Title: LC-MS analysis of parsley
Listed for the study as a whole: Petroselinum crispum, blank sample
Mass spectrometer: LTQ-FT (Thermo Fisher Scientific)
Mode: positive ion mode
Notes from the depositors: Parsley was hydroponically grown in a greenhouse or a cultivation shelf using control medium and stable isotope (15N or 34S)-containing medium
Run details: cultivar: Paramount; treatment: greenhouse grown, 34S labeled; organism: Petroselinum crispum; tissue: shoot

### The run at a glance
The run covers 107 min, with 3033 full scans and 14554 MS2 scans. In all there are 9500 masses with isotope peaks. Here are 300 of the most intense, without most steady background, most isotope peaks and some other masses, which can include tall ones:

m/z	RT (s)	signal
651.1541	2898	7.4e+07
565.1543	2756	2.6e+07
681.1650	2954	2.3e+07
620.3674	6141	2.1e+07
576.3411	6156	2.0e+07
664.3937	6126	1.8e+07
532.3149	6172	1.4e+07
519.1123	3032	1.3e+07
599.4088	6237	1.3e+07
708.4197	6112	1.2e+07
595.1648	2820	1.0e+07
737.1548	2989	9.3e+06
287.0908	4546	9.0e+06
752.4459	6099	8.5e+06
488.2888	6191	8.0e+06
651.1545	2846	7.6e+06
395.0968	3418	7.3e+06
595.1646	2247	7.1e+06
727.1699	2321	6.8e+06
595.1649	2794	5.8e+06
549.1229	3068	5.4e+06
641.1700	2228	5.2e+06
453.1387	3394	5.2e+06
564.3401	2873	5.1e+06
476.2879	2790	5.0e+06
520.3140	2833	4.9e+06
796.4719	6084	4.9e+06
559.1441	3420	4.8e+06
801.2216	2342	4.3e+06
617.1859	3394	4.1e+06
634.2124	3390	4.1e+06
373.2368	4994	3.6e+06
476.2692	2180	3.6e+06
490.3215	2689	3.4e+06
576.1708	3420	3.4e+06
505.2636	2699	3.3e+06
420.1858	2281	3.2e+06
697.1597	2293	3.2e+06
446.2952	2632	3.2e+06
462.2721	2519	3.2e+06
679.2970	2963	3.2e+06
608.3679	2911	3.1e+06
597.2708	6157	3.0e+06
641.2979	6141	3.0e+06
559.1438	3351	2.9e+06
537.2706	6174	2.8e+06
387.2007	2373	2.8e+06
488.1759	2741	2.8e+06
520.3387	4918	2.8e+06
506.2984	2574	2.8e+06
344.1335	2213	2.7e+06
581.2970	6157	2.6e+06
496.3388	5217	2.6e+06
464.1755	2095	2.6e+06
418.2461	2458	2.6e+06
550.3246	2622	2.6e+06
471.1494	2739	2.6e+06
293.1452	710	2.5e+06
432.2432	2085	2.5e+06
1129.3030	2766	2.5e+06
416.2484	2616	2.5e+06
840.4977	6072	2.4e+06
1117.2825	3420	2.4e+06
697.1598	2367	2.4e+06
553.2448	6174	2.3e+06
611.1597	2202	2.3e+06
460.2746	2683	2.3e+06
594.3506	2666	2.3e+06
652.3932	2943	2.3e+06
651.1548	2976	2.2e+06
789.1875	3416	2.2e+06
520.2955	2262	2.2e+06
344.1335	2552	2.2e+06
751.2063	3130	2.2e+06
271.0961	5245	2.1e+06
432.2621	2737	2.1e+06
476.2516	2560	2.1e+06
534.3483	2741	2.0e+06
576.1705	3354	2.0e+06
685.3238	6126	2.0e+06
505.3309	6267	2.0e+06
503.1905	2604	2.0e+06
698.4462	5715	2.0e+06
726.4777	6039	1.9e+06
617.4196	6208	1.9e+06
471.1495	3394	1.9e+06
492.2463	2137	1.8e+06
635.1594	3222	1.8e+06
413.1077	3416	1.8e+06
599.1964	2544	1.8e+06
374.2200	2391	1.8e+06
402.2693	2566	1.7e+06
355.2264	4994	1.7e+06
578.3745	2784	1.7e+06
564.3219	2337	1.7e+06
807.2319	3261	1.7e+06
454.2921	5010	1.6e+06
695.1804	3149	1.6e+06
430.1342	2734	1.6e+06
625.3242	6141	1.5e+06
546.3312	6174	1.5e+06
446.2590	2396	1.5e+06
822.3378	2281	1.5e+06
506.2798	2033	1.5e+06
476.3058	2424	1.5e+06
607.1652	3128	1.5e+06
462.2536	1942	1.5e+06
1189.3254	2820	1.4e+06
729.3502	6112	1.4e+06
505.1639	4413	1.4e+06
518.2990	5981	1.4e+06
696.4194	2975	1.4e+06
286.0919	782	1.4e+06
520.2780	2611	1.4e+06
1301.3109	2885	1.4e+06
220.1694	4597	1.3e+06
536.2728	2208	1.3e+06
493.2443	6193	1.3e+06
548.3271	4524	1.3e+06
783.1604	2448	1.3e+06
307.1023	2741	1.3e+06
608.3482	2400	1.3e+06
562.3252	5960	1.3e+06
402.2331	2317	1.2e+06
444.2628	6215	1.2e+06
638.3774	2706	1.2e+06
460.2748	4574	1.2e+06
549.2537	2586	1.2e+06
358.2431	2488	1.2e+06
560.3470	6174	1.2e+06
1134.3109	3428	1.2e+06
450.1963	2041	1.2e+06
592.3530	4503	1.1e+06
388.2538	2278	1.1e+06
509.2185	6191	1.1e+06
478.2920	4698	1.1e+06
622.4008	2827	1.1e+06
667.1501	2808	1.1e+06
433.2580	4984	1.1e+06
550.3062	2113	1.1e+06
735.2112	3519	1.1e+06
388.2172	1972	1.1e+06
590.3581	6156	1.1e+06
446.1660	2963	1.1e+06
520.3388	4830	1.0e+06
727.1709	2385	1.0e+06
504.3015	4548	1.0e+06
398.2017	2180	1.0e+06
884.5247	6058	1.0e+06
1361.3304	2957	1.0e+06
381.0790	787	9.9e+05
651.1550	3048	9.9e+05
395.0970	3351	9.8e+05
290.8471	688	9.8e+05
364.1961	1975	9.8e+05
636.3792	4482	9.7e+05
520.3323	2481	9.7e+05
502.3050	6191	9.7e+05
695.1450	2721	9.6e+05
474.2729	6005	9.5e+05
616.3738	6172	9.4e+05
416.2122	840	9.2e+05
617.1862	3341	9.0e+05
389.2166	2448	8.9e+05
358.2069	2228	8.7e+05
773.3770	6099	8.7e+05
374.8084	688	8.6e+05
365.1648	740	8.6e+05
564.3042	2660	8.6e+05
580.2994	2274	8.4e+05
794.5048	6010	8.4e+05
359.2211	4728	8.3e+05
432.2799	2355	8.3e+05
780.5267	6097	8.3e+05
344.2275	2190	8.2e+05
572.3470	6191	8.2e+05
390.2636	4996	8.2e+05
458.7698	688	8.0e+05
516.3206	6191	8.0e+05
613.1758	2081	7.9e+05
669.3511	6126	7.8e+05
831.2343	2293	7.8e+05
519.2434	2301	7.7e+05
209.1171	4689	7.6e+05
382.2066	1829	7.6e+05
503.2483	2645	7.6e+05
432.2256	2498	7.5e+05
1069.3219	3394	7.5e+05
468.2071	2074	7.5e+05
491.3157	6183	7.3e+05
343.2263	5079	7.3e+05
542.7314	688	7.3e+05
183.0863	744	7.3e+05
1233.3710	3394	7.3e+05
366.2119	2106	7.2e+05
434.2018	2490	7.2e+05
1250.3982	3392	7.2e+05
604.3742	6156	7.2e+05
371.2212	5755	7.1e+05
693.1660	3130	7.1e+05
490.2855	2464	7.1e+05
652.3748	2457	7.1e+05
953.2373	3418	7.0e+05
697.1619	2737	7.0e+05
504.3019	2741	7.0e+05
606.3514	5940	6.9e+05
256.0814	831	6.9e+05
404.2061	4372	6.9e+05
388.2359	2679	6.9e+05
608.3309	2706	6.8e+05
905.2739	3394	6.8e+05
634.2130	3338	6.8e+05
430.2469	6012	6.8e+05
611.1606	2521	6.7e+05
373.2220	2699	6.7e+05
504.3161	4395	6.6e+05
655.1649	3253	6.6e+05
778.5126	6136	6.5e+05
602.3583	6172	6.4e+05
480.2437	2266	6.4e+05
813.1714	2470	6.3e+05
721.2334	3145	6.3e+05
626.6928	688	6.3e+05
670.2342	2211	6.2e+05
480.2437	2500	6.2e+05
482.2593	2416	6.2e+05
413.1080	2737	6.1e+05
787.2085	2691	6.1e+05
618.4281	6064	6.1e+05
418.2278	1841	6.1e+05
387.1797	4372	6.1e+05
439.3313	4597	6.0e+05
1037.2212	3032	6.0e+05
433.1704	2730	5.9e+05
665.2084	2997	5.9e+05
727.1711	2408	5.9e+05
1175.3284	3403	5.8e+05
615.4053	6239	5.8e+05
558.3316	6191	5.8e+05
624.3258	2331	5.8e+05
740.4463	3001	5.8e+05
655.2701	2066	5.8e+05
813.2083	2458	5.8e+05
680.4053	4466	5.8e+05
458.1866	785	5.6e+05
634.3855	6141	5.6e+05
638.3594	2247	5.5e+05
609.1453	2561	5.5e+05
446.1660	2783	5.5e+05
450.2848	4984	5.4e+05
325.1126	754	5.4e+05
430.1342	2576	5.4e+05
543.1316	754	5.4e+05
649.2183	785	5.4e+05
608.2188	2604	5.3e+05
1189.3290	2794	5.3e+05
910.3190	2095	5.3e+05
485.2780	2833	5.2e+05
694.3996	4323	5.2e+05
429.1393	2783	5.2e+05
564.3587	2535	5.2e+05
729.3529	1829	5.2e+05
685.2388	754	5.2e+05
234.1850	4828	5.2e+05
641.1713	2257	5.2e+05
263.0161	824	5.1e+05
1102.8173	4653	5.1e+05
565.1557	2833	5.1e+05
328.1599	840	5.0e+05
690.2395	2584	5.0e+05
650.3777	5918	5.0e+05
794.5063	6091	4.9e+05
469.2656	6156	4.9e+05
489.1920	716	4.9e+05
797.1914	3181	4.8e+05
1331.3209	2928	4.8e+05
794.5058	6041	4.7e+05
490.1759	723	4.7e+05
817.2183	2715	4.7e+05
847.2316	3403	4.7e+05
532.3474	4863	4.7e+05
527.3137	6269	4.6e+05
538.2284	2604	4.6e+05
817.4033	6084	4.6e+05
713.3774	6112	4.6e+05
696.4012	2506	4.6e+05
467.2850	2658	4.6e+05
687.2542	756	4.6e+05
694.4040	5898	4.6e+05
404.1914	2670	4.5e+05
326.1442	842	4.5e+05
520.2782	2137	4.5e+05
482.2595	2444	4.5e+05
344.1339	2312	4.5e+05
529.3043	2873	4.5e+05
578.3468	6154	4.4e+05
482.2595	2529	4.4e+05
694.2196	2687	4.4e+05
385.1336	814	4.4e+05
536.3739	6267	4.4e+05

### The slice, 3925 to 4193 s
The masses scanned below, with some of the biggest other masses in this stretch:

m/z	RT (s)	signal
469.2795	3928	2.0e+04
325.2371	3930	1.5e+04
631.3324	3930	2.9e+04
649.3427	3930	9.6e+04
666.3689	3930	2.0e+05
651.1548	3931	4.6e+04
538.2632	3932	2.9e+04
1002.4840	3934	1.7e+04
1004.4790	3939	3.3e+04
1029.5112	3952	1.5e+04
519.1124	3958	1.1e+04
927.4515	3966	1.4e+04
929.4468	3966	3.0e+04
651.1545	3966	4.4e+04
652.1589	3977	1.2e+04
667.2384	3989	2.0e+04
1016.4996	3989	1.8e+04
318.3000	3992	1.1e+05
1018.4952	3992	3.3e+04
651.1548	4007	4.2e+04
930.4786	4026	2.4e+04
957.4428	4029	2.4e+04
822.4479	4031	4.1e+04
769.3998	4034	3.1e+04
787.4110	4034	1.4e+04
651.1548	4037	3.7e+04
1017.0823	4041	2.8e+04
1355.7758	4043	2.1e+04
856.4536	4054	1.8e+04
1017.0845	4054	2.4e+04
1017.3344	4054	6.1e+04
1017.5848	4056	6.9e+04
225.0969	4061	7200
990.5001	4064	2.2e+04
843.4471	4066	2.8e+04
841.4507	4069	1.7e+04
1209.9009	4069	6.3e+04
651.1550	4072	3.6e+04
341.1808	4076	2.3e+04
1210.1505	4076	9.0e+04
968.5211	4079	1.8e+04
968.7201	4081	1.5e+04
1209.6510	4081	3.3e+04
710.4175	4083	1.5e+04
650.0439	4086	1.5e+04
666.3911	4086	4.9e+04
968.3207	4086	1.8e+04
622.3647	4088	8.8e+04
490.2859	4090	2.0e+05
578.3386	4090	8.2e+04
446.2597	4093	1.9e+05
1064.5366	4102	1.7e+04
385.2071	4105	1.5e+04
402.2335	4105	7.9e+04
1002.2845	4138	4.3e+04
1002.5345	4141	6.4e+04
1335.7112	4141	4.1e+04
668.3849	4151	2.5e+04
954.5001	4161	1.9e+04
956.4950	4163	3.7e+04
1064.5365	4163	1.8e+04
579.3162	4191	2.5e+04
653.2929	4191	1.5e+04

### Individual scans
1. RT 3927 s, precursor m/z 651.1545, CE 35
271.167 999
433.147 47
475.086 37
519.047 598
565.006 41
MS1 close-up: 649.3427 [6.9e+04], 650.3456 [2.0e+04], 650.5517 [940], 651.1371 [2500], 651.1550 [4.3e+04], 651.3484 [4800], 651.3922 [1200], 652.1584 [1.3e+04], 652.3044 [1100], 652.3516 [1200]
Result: The ion is C29H31O17+. A better scan would help confirm this.

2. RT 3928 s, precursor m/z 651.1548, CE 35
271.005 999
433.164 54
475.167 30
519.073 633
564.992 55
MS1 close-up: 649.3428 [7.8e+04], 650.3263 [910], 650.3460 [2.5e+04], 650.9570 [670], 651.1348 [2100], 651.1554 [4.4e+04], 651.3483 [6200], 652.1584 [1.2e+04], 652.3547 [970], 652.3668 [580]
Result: The ion is C29H31O17+. A better scan would help confirm this.

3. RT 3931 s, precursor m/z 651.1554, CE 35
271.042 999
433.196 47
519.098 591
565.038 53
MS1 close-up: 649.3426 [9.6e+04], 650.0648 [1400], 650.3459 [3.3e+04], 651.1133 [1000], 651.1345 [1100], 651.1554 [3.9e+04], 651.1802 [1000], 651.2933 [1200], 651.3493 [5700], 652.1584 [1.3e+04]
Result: The ion is C29H31O17+. A better scan would help confirm this. Some main peaks are unassigned, so the spectrum may be mixed.

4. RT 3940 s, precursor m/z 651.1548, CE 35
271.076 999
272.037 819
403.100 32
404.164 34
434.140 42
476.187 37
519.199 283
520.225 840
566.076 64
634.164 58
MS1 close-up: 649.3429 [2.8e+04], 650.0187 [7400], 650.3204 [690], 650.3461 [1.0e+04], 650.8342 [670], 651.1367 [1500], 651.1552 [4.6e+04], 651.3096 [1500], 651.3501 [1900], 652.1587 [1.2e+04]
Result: The ion is C29H31O17+. A better scan would help confirm this. Estimated probability 0.98.
Fragment ions: 271.076 = C19H11O2+

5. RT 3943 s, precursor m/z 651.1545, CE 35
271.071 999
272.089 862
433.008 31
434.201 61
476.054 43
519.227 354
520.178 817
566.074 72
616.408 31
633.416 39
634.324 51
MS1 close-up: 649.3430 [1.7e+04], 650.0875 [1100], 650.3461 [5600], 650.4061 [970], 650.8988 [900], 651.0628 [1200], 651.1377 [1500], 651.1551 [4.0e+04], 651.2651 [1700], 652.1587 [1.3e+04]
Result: The ion is C29H31O17+. A better scan would help confirm this. Some main peaks are unassigned, so the spectrum may be mixed.

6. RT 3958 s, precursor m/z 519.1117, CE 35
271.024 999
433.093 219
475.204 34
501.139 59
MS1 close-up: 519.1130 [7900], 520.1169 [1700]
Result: [M+H]+ of C24H22O13; a weak lead is O=C(O)CC(=O)OCC1OC(Oc2cc(O)c3c(=O)cc(-c4ccc(O)cc4)oc3c2)C(O)C(O)C1O or something close to it. A better scan would help confirm this. Estimated probability 0.52.

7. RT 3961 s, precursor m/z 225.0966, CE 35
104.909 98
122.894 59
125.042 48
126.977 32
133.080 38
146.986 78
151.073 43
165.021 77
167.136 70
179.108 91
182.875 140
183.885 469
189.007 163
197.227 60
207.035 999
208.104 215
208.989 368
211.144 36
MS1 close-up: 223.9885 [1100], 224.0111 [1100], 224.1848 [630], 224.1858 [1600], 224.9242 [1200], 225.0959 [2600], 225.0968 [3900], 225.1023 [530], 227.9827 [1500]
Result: Ion formula probably C8H17O7+. Another ion of the same compound would help confirm this. Some main peaks are unassigned, so the spectrum may be mixed. The spectrum may be mixed.

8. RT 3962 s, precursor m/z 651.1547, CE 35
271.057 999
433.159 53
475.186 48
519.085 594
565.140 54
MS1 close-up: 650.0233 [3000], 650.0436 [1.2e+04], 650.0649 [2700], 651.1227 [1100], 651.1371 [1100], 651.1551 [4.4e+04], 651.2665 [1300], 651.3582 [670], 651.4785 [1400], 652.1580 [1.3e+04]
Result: The ion is C29H31O17+. A better scan would help confirm this.

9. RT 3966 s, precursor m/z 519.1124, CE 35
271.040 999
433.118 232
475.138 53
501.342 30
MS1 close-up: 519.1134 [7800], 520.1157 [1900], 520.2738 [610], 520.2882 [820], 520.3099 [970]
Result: [M+H]+ of C24H22O13; a weak lead is O=C(O)CC(=O)OCC1OC(Oc2cc(O)c3c(=O)cc(-c4ccc(O)cc4)oc3c2)C(O)C(O)C1O or something close to it. A better scan would help confirm this. Estimated probability 0.53.

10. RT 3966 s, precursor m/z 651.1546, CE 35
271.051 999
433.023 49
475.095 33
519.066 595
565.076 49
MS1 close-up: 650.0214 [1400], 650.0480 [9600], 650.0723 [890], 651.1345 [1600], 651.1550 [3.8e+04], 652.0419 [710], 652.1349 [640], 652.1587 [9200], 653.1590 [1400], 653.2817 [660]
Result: The ion is C29H31O17+. A better scan would help confirm this. Some main peaks are unassigned, so the spectrum may be mixed.

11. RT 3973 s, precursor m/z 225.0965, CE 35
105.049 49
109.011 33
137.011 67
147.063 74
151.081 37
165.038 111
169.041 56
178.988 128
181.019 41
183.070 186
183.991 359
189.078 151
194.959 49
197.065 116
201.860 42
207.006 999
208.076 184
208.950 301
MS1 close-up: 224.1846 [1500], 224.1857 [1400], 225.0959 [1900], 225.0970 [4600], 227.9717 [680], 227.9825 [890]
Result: Ion formula probably C8H17O7+. Another ion of the same compound would help confirm this. Some main peaks are unassigned, so the spectrum may be mixed.

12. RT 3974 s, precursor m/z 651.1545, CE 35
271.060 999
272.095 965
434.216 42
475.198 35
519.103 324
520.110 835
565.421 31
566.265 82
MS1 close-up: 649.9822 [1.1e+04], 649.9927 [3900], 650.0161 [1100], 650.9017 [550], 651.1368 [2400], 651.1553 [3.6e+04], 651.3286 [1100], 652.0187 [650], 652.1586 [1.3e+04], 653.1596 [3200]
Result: The ion is C29H31O17+. A better scan would help confirm this.

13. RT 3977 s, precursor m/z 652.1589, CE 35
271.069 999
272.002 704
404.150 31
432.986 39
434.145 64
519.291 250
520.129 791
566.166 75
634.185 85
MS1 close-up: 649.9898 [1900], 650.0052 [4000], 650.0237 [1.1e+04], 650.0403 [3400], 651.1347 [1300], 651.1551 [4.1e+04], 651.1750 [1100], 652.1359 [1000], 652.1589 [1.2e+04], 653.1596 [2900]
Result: The ion is C29H31O17+. What was isolated is the M+1 isotope of that ion.

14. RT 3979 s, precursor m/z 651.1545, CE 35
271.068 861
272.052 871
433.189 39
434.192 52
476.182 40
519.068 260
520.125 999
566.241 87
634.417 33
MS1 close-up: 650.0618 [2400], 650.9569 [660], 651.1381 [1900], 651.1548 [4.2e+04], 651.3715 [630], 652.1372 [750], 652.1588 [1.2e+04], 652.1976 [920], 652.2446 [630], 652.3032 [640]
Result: The ion is C29H31O17+. A better scan would help confirm this.

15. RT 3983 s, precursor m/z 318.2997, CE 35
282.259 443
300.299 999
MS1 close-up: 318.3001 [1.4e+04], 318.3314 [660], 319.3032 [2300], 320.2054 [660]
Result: Ion formula probably C18H40NO3+. Some main peaks are unassigned, so the spectrum may be mixed.

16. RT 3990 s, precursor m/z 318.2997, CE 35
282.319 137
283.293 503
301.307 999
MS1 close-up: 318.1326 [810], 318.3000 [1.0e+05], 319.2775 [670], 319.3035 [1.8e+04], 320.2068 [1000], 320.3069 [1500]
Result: Ion formula probably C18H40NO3+. Some main peaks are unassigned, so the spectrum may be mixed.

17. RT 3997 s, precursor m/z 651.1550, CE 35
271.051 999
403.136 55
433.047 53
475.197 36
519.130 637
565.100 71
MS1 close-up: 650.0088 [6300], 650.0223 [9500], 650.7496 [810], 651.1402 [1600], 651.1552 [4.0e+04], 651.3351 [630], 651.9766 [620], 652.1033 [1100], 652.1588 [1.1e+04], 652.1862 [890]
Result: The ion is C29H31O17+. A better scan would help confirm this. Some main peaks are unassigned, so the spectrum may be mixed.

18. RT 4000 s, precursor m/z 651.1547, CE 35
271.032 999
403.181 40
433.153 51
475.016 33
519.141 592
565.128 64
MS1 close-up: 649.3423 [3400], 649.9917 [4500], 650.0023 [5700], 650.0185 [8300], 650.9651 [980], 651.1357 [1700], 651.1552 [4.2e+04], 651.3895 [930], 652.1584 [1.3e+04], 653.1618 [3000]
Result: The ion is C29H31O17+. A better scan would help confirm this.

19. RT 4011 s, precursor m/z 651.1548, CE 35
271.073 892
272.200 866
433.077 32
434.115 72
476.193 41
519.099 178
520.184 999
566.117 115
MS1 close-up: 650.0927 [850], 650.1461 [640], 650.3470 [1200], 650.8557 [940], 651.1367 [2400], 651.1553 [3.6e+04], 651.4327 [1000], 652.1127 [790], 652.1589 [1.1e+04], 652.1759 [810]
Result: The ion is C29H31O17+. A better scan would help confirm this.

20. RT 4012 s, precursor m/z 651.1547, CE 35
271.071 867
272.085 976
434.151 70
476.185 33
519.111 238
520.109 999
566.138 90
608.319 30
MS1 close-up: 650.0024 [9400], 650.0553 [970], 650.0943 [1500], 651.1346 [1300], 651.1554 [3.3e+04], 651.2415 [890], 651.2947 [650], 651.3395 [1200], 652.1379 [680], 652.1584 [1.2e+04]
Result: The ion is C29H31O17+. A better scan would help confirm this.

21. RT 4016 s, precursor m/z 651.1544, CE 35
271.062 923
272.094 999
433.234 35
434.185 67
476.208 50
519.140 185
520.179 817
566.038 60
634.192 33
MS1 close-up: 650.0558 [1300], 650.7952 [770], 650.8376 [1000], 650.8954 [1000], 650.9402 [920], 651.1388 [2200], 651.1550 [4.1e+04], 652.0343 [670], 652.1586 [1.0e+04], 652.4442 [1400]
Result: The ion is C29H31O17+. A better scan would help confirm this. Some main peaks are unassigned, so the spectrum may be mixed.

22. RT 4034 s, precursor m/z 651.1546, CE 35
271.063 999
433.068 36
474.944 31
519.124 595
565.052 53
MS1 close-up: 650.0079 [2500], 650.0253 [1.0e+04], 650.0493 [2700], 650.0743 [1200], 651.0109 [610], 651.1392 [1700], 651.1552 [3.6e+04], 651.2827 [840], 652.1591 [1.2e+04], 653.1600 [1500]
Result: The ion is C29H31O17+. A better scan would help confirm this. Some main peaks are unassigned, so the spectrum may be mixed.

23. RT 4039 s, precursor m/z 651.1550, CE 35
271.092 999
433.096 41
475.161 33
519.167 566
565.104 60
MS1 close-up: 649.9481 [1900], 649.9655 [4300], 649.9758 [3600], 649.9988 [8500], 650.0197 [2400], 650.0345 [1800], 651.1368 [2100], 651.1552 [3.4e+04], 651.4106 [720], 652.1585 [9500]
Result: The ion is C29H31O17+. A better scan would help confirm this. Some main peaks are unassigned, so the spectrum may be mixed.

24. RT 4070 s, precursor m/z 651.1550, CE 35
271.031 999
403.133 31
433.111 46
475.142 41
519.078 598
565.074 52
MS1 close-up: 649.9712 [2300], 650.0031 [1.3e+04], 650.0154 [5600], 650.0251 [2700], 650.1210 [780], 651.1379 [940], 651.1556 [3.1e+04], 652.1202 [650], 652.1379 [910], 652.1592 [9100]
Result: Formula candidates: C30H27N4O13+ 0.16. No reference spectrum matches.

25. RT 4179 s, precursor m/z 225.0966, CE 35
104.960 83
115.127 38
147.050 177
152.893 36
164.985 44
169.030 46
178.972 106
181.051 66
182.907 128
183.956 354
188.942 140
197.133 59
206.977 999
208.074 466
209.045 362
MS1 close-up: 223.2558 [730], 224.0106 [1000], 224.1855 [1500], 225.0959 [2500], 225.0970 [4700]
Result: Ion formula probably C8H17O7+. Another ion of the same compound would help confirm this. Some main peaks are unassigned, so the spectrum may be mixed.

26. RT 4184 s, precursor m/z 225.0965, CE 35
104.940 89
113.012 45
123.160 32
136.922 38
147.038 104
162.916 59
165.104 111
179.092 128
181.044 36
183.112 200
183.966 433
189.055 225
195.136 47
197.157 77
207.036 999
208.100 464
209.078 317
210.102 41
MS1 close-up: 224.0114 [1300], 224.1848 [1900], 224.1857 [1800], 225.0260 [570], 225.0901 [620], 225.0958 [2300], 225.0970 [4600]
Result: Ion formula probably C8H17O7+. Another ion of the same compound would help confirm this. Some main peaks are unassigned, so the spectrum may be mixed.

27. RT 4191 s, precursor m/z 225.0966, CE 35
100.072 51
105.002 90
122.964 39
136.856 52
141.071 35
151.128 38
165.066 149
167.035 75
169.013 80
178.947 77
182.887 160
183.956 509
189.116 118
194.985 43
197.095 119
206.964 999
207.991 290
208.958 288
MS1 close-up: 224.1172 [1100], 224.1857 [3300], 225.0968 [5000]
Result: Ion formula probably C8H17O7+. Another ion of the same compound would help confirm this. Some main peaks are unassigned, so the spectrum may be mixed.

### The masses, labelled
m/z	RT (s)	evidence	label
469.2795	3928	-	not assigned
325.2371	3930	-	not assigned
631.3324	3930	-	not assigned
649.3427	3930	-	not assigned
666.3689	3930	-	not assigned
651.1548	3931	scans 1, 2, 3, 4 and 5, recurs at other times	probably C29H31O17+ (perhaps background, or a peak's tail)
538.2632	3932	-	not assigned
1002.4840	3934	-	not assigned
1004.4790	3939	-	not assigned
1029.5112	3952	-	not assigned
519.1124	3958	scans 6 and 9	tentatively O=C(O)CC(=O)OCC1OC(Oc2cc(O)c3c(=O)cc(-c4ccc(O)cc4)oc3c2)C(O)C(O)C1O or an isomer, C24H22O13 [M+H]+
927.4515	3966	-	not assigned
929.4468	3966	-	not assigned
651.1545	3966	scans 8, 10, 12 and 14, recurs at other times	probably C29H31O17+ (perhaps background, or a peak's tail)
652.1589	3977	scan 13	perhaps an isotope peak of C29H31O17+
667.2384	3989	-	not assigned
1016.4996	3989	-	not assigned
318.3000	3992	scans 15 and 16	tentatively C18H40NO3+ (the spectrum may be mixed)
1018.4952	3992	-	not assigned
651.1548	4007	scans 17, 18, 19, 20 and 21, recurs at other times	probably C29H31O17+ (the spectrum may be mixed) (perhaps background, or a peak's tail)
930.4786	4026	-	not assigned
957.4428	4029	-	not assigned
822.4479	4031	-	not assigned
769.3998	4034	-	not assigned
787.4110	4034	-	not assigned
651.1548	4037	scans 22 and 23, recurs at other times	probably C29H31O17+ (the spectrum may be mixed) (perhaps background, or a peak's tail)
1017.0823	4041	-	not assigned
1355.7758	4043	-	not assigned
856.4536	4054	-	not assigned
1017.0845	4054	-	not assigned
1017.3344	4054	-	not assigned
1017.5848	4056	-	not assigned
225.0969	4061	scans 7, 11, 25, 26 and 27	tentatively C8H17O7+ (the spectrum may be mixed)
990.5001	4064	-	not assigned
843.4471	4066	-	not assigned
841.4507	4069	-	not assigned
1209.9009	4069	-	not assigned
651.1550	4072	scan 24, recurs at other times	not assigned (perhaps background, or a peak's tail)
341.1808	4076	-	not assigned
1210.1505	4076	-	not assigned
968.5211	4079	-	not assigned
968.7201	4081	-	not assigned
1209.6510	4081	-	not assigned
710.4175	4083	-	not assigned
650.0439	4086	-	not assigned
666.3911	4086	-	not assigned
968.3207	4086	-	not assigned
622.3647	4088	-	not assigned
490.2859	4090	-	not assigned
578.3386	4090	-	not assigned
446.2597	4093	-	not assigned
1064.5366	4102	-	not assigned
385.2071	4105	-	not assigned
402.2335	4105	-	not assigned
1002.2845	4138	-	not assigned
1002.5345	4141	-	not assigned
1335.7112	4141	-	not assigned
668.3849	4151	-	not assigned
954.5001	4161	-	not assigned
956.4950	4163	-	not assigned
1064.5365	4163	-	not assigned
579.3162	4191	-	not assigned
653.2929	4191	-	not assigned